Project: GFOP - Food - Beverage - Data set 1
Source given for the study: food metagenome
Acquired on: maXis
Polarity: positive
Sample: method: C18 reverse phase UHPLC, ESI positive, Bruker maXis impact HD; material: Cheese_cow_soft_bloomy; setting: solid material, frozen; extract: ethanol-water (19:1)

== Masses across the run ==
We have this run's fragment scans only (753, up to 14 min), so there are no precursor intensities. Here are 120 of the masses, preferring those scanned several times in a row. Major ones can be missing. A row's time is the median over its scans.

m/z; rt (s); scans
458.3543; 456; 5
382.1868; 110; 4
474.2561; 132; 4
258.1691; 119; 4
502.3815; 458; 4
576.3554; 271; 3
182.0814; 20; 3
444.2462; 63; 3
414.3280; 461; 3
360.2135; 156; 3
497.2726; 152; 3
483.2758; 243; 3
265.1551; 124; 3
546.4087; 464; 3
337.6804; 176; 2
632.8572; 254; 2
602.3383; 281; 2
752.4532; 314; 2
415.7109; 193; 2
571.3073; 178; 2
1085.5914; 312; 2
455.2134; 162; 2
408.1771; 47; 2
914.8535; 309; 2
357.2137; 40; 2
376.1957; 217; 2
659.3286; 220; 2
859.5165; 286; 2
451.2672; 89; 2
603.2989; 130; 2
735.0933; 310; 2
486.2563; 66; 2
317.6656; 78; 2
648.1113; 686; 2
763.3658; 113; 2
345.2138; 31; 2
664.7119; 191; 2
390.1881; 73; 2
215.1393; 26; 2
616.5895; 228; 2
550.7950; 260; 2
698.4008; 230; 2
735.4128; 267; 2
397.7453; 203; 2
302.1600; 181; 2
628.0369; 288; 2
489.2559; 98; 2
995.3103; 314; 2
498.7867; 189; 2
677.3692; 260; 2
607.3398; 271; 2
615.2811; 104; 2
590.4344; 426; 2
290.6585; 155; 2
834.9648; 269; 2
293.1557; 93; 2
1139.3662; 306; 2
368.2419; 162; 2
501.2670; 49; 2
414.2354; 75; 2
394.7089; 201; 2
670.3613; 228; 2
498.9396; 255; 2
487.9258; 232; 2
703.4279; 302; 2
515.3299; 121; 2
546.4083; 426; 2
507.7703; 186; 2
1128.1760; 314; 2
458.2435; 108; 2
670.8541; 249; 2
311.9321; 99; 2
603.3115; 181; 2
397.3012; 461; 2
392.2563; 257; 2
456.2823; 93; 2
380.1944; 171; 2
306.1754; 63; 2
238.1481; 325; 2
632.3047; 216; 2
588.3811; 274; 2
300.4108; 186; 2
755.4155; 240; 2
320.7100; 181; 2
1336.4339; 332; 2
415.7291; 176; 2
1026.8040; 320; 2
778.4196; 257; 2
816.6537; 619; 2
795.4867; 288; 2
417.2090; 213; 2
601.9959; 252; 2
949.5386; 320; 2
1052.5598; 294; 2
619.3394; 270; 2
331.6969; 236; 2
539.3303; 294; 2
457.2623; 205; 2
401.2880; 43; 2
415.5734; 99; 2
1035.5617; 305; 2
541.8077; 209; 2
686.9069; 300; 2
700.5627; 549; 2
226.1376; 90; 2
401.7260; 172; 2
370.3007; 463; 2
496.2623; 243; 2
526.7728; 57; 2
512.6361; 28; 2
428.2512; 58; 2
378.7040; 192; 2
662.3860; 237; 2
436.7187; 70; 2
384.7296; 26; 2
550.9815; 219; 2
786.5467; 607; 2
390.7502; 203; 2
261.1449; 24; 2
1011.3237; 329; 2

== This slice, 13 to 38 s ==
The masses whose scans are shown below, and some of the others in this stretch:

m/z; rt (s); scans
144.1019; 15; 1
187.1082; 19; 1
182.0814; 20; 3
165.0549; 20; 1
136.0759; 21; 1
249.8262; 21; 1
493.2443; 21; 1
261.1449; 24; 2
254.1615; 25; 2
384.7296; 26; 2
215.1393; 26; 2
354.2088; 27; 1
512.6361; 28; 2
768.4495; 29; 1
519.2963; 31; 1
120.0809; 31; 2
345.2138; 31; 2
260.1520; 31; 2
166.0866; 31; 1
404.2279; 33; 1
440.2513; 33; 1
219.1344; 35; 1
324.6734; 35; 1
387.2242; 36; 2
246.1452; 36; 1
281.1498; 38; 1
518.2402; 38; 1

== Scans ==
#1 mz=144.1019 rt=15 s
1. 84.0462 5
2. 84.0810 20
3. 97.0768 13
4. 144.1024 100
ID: The ion is C7H14NO2+. (p = 0.98).
Peak formulas, by exact mass: 84.0810 = C5H10N+ loss of C2H4O2 | 144.1024 = C7H14NO2+ precursor

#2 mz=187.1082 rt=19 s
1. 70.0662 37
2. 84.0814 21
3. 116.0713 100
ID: Likely Alanyl-proline, CC(N)C(=O)N1CCCC1C(=O)O or a close isomer (C8H14N2O3, [M+H]+). (p = 0.77). Likely class: Carboxylic acids and derivatives.
Peak formulas, by exact mass: 70.0662 = C4H8N+ | 84.0814 = C5H10N+ | 116.0713 = C5H10NO2+ loss of C3H5NO

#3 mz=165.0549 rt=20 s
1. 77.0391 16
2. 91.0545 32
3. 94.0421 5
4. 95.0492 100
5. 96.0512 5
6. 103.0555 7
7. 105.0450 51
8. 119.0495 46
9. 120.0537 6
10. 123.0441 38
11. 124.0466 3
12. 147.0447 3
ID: The ion is C9H9O3+. (p = 1.00).
Peak formulas, by exact mass: 77.0391 = C6H5+ loss of C3H4O3 | 91.0545 = C7H7+ loss of C2H2O3 | 95.0492 = C6H7O+ loss of C3H2O2 | 119.0495 = C8H7O+ loss of CH2O2 | 123.0441 = C7H7O2+ loss of C2H2O

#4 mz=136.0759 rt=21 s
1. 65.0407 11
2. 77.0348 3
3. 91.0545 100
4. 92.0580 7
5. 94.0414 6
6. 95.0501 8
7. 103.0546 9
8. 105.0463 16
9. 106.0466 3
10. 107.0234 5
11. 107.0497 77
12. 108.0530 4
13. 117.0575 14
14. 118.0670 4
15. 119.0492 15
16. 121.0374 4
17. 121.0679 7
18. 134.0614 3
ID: The ion is C8H10NO+. Possibly formed in the source. (p = 1.00).
Peak formulas, by exact mass: 91.0545 = C7H7+ loss of CH3NO | 95.0501 = C6H7O+ loss of C2H3N | 107.0497 = C7H7O+ loss of CH3N | 117.0575 = C8H7N+• | 119.0492 = C8H7O+ loss of NH3

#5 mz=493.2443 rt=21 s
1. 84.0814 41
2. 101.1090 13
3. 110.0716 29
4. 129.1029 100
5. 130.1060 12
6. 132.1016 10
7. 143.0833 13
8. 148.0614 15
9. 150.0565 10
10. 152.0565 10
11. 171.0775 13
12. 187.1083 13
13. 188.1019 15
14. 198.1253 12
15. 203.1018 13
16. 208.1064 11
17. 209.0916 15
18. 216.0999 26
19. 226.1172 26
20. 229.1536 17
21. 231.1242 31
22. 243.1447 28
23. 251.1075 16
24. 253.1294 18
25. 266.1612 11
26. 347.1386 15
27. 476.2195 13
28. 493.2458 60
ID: Formula candidates: C19H37N6O7S+, score 0.15. Small ions: 129.1029 C6H13N2O+, 84.0814 C5H10N+.

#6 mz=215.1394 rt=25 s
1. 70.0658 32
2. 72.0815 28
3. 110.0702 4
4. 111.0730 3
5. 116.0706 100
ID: Likely Valylproline, CC(C)C(N)C(=O)N1CCCC1C(=O)O or a close isomer (C10H18N2O3, [M+H]+). (p = 0.76). Likely class: Carboxylic acids and derivatives.
Peak formulas, by exact mass: 70.0658 = C4H8N+ | 72.0815 = C4H10N+ | 116.0706 = C5H10NO2+ loss of C5H9NO

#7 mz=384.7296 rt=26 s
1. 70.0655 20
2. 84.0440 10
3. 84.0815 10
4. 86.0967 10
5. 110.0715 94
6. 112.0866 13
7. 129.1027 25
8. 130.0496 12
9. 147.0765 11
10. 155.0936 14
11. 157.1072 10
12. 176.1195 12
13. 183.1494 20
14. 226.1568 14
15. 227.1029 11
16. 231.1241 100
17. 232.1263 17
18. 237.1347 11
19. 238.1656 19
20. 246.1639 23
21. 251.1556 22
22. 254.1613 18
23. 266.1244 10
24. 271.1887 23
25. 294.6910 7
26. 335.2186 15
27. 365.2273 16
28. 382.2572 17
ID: Small ions: 147.0765 C5H11N2O3+, 130.0496 C5H8NO3+, 129.1027 C6H13N2O+, 112.0866 C5H10N3+, 86.0967 C5H12N+, 84.0815 C5H10N+, 84.0440 C4H6NO+, 70.0655 C4H8N+.

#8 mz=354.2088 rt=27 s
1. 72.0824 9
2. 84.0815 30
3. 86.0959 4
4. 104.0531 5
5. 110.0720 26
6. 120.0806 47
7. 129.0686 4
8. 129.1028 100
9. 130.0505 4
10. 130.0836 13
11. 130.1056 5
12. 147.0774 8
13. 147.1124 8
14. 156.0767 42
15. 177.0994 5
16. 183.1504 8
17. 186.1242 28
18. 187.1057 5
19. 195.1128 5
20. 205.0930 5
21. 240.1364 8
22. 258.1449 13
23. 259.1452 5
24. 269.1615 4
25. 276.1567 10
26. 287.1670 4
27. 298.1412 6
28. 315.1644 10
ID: Small ions: 147.1124 C6H15N2O2+, 129.1028 C6H13N2O+, 120.0806 C8H10N+, 84.0815 C5H10N+.

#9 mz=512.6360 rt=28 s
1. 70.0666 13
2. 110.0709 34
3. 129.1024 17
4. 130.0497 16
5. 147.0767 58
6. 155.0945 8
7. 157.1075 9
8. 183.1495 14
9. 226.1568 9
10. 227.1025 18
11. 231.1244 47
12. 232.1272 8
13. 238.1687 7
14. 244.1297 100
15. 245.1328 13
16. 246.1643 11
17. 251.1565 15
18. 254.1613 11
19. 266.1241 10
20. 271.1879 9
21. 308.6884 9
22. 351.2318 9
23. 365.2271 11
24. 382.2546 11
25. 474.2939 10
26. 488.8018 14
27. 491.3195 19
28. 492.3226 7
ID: Small ions: 147.0767 C5H11N2O3+, 130.0497 C5H8NO3+, 129.1024 C6H13N2O+, 110.0709 C5H8N3+.

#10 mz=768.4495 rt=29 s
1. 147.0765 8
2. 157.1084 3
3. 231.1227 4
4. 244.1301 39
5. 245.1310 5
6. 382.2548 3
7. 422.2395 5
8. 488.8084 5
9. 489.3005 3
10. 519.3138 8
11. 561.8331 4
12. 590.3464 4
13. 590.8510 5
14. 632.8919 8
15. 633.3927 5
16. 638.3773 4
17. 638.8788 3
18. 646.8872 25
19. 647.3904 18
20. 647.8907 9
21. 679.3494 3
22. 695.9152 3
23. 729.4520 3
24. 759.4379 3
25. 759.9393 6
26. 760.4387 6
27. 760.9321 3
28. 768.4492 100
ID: Small ions: 157.1084 C6H13N4O+, 147.0765 C5H11N2O3+.

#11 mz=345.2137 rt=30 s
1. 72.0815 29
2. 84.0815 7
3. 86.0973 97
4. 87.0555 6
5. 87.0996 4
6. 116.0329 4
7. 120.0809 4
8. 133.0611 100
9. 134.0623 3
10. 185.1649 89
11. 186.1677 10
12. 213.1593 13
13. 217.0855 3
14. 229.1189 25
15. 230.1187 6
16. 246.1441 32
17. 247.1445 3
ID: Likely formula C15H28N4O5 ([M+H]+, ion C15H29N4O5+). (p = 0.99). Likely class: Polypeptides.
Possible structures for C15H28N4O5 [M+H]+ (probability): 0.21 Val-Leu-Asn, CC(C)CC(NC(=O)C(N)C(C)C)C(=O)NC(CC(N)=O)C(=O)O | 0.08 Val-Ile-Asn, CCC(C)C(NC(=O)C(N)C(C)C)C(=O)NC(CC(N)=O)C(=O)O | 0.71 other
Peak formulas, by exact mass: 72.0815 = C4H10N+ | 84.0815 = C5H10N+ | 86.0973 = C5H12N+ | 87.0555 = C3H7N2O+ | 120.0809 = C8H10N+ | 133.0611 = C4H9N2O3+ | 185.1649 = C10H21N2O+ | 213.1593 = C11H21N2O2+ | 229.1189 = C10H17N2O4+ | 230.1187 = C14H16NO2+ | 246.1441 = C10H20N3O4+ loss of C5H9NO

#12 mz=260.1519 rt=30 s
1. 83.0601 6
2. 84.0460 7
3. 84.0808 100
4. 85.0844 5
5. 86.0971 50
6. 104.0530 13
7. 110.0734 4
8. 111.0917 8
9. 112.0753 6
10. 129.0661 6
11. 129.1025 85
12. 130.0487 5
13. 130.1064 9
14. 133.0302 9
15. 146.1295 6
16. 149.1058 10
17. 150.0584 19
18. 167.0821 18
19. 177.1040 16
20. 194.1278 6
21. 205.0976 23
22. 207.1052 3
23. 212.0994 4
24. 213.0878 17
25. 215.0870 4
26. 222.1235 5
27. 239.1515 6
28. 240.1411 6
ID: Small ions: 146.1295 C6H16N3O+, 129.1025 C6H13N2O+, 111.0917 C6H11N2+, 86.0971 C5H12N+, 84.0808 C5H10N+, 83.0601 C4H7N2+.

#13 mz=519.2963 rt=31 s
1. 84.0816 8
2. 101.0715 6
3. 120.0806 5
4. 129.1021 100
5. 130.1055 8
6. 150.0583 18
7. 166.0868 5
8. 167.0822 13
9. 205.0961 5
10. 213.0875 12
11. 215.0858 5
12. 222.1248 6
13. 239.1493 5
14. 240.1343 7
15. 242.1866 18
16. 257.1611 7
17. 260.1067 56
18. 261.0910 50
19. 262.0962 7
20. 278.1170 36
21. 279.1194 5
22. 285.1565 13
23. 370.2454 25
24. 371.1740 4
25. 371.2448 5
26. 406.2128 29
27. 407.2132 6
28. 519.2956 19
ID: Likely formula C22H42N6O6S ([M+H]+, ion C22H43N6O6S+). (p = 0.99). Likely class: Polypeptides.
Possible structures for C22H42N6O6S [M+H]+ (probability): 0.19 CCC(C)C(N)C(=O)NC(CCCCN)C(=O)NC(CCC(N)=O)C(=O)NC(CCSC)C(=O)O (in silico) | 0.81 other
Peak formulas, by exact mass: 84.0816 = C5H10N+ | 101.0715 = C4H9N2O+ | 120.0806 = C8H10N+ | 129.1021 = C6H13N2O+ | 150.0583 = C5H12NO2S+ | 166.0868 = C9H12NO2+ | 167.0822 = C8H11N2O2+ | 222.1248 = C11H16N3O2+ | 240.1343 = C11H18N3O3+ | 242.1866 = C12H24N3O2+ | 257.1611 = C11H21N4O3+ | 285.1565 = C12H21N4O4+ | 370.2454 = C17H32N5O4+ | 371.1740 = C16H27N4O4S+ | 406.2128 = C16H32N5O5S+ | 519.2956 = C22H43N6O6S+ precursor

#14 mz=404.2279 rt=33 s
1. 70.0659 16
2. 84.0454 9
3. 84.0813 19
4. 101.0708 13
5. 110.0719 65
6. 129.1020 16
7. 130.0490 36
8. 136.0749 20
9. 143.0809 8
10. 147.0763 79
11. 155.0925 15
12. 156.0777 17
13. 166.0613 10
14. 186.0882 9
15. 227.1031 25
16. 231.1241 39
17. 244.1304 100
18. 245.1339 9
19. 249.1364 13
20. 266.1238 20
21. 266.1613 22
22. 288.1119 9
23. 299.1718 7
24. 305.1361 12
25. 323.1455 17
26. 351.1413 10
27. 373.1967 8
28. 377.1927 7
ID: Small ions: 155.0925 C6H11N4O+, 147.0763 C5H11N2O3+, 143.0809 C6H11N2O2+, 101.0708 C4H9N2O+, 84.0813 C5H10N+, 70.0659 C4H8N+.

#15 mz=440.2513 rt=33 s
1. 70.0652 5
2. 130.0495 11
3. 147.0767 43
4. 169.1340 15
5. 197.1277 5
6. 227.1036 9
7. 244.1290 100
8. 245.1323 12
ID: Likely formula C20H33N5O6 ([M+H]+, ion C20H34N5O6+). (p = 0.98). Likely class: Polypeptides.
Possible structures for C20H33N5O6 [M+H]+ (probability): 0.24 CC(C)C(NC(=O)C1CCCN1)C(=O)N1CCCC1C(=O)NC(CCC(N)=O)C(=O)O (in silico) | 0.76 other
Peak formulas, by exact mass: 70.0652 = C4H8N+ | 130.0495 = C5H8NO3+ | 147.0767 = C5H11N2O3+ | 169.1340 = C9H17N2O+ | 197.1277 = C10H17N2O2+ | 227.1036 = C10H15N2O4+ | 244.1290 = C10H18N3O4+

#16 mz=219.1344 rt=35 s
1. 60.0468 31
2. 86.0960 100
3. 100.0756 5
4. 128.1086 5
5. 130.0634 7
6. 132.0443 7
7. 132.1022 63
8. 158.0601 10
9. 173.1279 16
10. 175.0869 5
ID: Likely formula C9H18N2O4 ([M+H]+, ion C9H19N2O4+). (p = 1.00). Likely class: Carboxylic acids and derivatives.
Peak formulas, by exact mass: 86.0960 = C5H12N+ | 100.0756 = C5H10NO+ | 132.1022 = C6H14NO2+ loss of C3H5NO2 | 173.1279 = C8H17N2O2+ loss of CH2O2

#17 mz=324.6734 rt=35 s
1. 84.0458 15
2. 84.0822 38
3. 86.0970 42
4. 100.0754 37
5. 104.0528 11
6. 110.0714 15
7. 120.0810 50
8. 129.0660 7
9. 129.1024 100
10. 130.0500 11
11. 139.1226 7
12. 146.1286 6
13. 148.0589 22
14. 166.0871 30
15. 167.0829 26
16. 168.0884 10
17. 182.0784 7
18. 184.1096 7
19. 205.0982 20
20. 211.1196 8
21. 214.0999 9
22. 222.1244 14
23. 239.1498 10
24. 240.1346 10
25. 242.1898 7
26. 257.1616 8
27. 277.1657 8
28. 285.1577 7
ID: Small ions: 120.0810 C8H10N+, 110.0714 C5H8N3+, 86.0970 C5H12N+.

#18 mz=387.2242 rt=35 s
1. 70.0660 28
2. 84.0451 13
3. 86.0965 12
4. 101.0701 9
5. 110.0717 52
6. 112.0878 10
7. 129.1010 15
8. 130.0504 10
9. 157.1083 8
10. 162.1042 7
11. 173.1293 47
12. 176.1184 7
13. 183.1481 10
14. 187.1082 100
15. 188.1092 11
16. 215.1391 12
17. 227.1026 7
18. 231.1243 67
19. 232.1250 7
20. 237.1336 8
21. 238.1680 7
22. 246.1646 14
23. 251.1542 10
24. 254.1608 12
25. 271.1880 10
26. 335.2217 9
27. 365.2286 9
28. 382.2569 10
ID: Likely formula C17H30N4O6 ([M+H]+, ion C17H31N4O6+). (p = 0.90).
Peak formulas, by exact mass: 70.0660 = C4H8N+ | 84.0451 = C4H6NO+ | 86.0965 = C5H12N+ | 101.0701 = C4H9N2O+ | 110.0717 = C5H8N3+ | 112.0878 = C5H10N3+ | 130.0504 = C5H8NO3+ | 157.1083 = C6H13N4O+ | 173.1293 = C8H17N2O2+ | 176.1184 = C10H14N3+ | 187.1082 = C8H15N2O3+ | 215.1391 = C10H19N2O3+ | 227.1026 = C10H15N2O4+ | 254.1608 = C10H24NO6+

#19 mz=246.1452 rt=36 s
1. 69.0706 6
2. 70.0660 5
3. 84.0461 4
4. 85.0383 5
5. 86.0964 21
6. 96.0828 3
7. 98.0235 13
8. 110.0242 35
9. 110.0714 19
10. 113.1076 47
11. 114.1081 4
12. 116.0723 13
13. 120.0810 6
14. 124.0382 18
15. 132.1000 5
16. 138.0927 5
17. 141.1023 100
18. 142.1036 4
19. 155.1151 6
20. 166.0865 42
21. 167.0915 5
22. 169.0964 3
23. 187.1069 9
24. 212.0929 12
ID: Tentatively Asn-Leu, CC(C)CC(NC(=O)C(N)CC(N)=O)C(=O)O or a related isomer (C10H19N3O4, [M+H]+). (p = 0.55). Likely class: Carboxylic acids and derivatives.
Peak formulas, by exact mass: 69.0706 = C5H9+ | 70.0660 = C4H8N+ | 86.0964 = C5H12N+ | 98.0235 = C4H4NO2+ | 110.0242 = C5H4NO2+ | 110.0714 = C5H8N3+ | 113.1076 = C6H13N2+ | 120.0810 = C8H10N+ | 141.1023 = C7H13N2O+ | 166.0865 = C9H12NO2+ | 187.1069 = C8H15N2O3+ loss of C2H5NO

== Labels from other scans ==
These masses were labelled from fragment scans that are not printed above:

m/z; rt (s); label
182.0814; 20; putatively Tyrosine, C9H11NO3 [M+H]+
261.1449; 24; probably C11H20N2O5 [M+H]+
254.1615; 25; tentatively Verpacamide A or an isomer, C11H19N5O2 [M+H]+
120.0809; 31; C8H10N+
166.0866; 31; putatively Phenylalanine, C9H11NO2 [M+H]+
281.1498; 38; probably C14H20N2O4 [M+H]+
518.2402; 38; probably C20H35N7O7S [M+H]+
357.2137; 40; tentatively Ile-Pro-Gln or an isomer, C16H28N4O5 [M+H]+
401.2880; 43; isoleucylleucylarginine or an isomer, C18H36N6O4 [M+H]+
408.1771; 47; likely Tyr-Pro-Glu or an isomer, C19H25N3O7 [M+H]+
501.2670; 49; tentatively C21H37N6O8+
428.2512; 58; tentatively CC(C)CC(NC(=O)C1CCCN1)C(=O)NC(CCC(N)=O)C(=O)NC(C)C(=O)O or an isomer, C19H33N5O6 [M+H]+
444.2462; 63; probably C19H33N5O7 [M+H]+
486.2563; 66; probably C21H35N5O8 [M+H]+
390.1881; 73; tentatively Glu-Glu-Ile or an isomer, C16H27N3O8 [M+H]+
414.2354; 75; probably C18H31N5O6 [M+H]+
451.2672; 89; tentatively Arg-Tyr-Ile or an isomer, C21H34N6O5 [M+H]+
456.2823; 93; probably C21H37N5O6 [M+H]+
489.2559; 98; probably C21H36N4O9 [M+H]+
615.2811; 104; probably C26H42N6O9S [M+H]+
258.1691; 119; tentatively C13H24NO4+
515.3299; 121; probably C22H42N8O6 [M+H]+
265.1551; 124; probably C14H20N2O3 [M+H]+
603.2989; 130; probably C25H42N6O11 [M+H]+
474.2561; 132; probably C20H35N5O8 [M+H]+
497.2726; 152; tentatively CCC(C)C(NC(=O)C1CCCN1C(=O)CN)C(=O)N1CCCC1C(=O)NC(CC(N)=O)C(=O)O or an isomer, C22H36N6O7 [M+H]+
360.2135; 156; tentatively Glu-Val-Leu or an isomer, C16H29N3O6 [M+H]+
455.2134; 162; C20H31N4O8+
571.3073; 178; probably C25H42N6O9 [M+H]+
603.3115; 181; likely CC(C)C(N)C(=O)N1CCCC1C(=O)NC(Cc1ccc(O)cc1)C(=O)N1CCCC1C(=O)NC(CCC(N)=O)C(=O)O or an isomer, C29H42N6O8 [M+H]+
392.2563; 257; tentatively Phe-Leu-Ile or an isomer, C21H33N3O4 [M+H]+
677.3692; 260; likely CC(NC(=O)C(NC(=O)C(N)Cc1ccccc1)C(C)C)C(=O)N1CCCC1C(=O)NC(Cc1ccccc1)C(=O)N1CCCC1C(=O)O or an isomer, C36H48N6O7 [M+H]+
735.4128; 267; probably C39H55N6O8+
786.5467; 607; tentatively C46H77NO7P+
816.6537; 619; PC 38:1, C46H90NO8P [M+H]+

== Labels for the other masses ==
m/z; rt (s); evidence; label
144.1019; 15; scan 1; C7H14NO2+
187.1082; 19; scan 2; likely Alanyl-proline or an isomer, C8H14N2O3 [M+H]+
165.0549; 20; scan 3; C9H9O3+
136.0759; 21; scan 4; C8H10NO+
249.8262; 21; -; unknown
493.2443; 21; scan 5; unknown
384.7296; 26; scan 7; unknown
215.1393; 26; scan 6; likely Valylproline or an isomer, C10H18N2O3 [M+H]+
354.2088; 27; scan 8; unknown
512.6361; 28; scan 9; unknown
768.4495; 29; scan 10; unknown
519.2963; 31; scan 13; probably C22H42N6O6S [M+H]+
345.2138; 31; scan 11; probably C15H28N4O5 [M+H]+
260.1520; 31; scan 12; unknown
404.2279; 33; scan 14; unknown
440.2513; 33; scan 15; probably C20H33N5O6 [M+H]+
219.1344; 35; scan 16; probably C9H18N2O4 [M+H]+
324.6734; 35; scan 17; unknown
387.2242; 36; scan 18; probably C17H30N4O6 [M+H]+
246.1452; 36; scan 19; tentatively Asn-Leu or an isomer, C10H19N3O4 [M+H]+
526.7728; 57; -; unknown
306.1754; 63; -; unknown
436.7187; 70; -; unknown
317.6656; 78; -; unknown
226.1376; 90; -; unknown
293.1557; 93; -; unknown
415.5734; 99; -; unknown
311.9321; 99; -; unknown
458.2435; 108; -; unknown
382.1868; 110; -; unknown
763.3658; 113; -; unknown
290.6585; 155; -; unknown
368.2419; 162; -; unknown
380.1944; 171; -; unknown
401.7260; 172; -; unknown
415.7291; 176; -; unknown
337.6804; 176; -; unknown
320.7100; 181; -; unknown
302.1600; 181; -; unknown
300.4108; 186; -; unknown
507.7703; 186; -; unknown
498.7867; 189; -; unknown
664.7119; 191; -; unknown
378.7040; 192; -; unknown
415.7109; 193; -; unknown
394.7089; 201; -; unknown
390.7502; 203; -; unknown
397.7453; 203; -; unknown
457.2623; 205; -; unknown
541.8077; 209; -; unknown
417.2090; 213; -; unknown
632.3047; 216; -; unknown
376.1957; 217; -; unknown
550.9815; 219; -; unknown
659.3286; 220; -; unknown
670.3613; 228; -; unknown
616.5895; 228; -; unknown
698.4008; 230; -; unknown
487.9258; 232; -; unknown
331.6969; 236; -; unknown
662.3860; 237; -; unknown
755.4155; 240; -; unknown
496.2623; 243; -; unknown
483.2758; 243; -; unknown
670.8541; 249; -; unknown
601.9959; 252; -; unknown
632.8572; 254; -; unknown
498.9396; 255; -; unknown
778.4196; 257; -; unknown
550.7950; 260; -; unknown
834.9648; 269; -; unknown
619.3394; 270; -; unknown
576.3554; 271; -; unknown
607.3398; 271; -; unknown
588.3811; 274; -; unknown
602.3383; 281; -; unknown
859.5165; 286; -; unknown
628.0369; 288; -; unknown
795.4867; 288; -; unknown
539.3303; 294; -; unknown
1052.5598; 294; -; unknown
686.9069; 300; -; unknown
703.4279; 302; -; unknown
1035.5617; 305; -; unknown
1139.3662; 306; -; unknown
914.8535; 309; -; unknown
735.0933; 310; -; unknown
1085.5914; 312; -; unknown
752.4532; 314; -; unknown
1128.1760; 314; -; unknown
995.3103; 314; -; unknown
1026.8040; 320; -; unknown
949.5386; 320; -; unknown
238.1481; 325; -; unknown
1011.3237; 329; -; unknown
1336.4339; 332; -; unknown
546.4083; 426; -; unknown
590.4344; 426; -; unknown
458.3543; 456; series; likely an ethoxylated polymer, one of a series 44.026 Da apart in neutral mass
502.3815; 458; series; likely an ethoxylated polymer, one of a series 44.026 Da apart in neutral mass
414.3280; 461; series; likely an ethoxylated polymer, one of a series 44.026 Da apart in neutral mass
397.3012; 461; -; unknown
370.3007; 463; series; likely an ethoxylated polymer, one of a series 44.026 Da apart in neutral mass
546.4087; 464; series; likely an ethoxylated polymer, one of a series 44.026 Da apart in neutral mass
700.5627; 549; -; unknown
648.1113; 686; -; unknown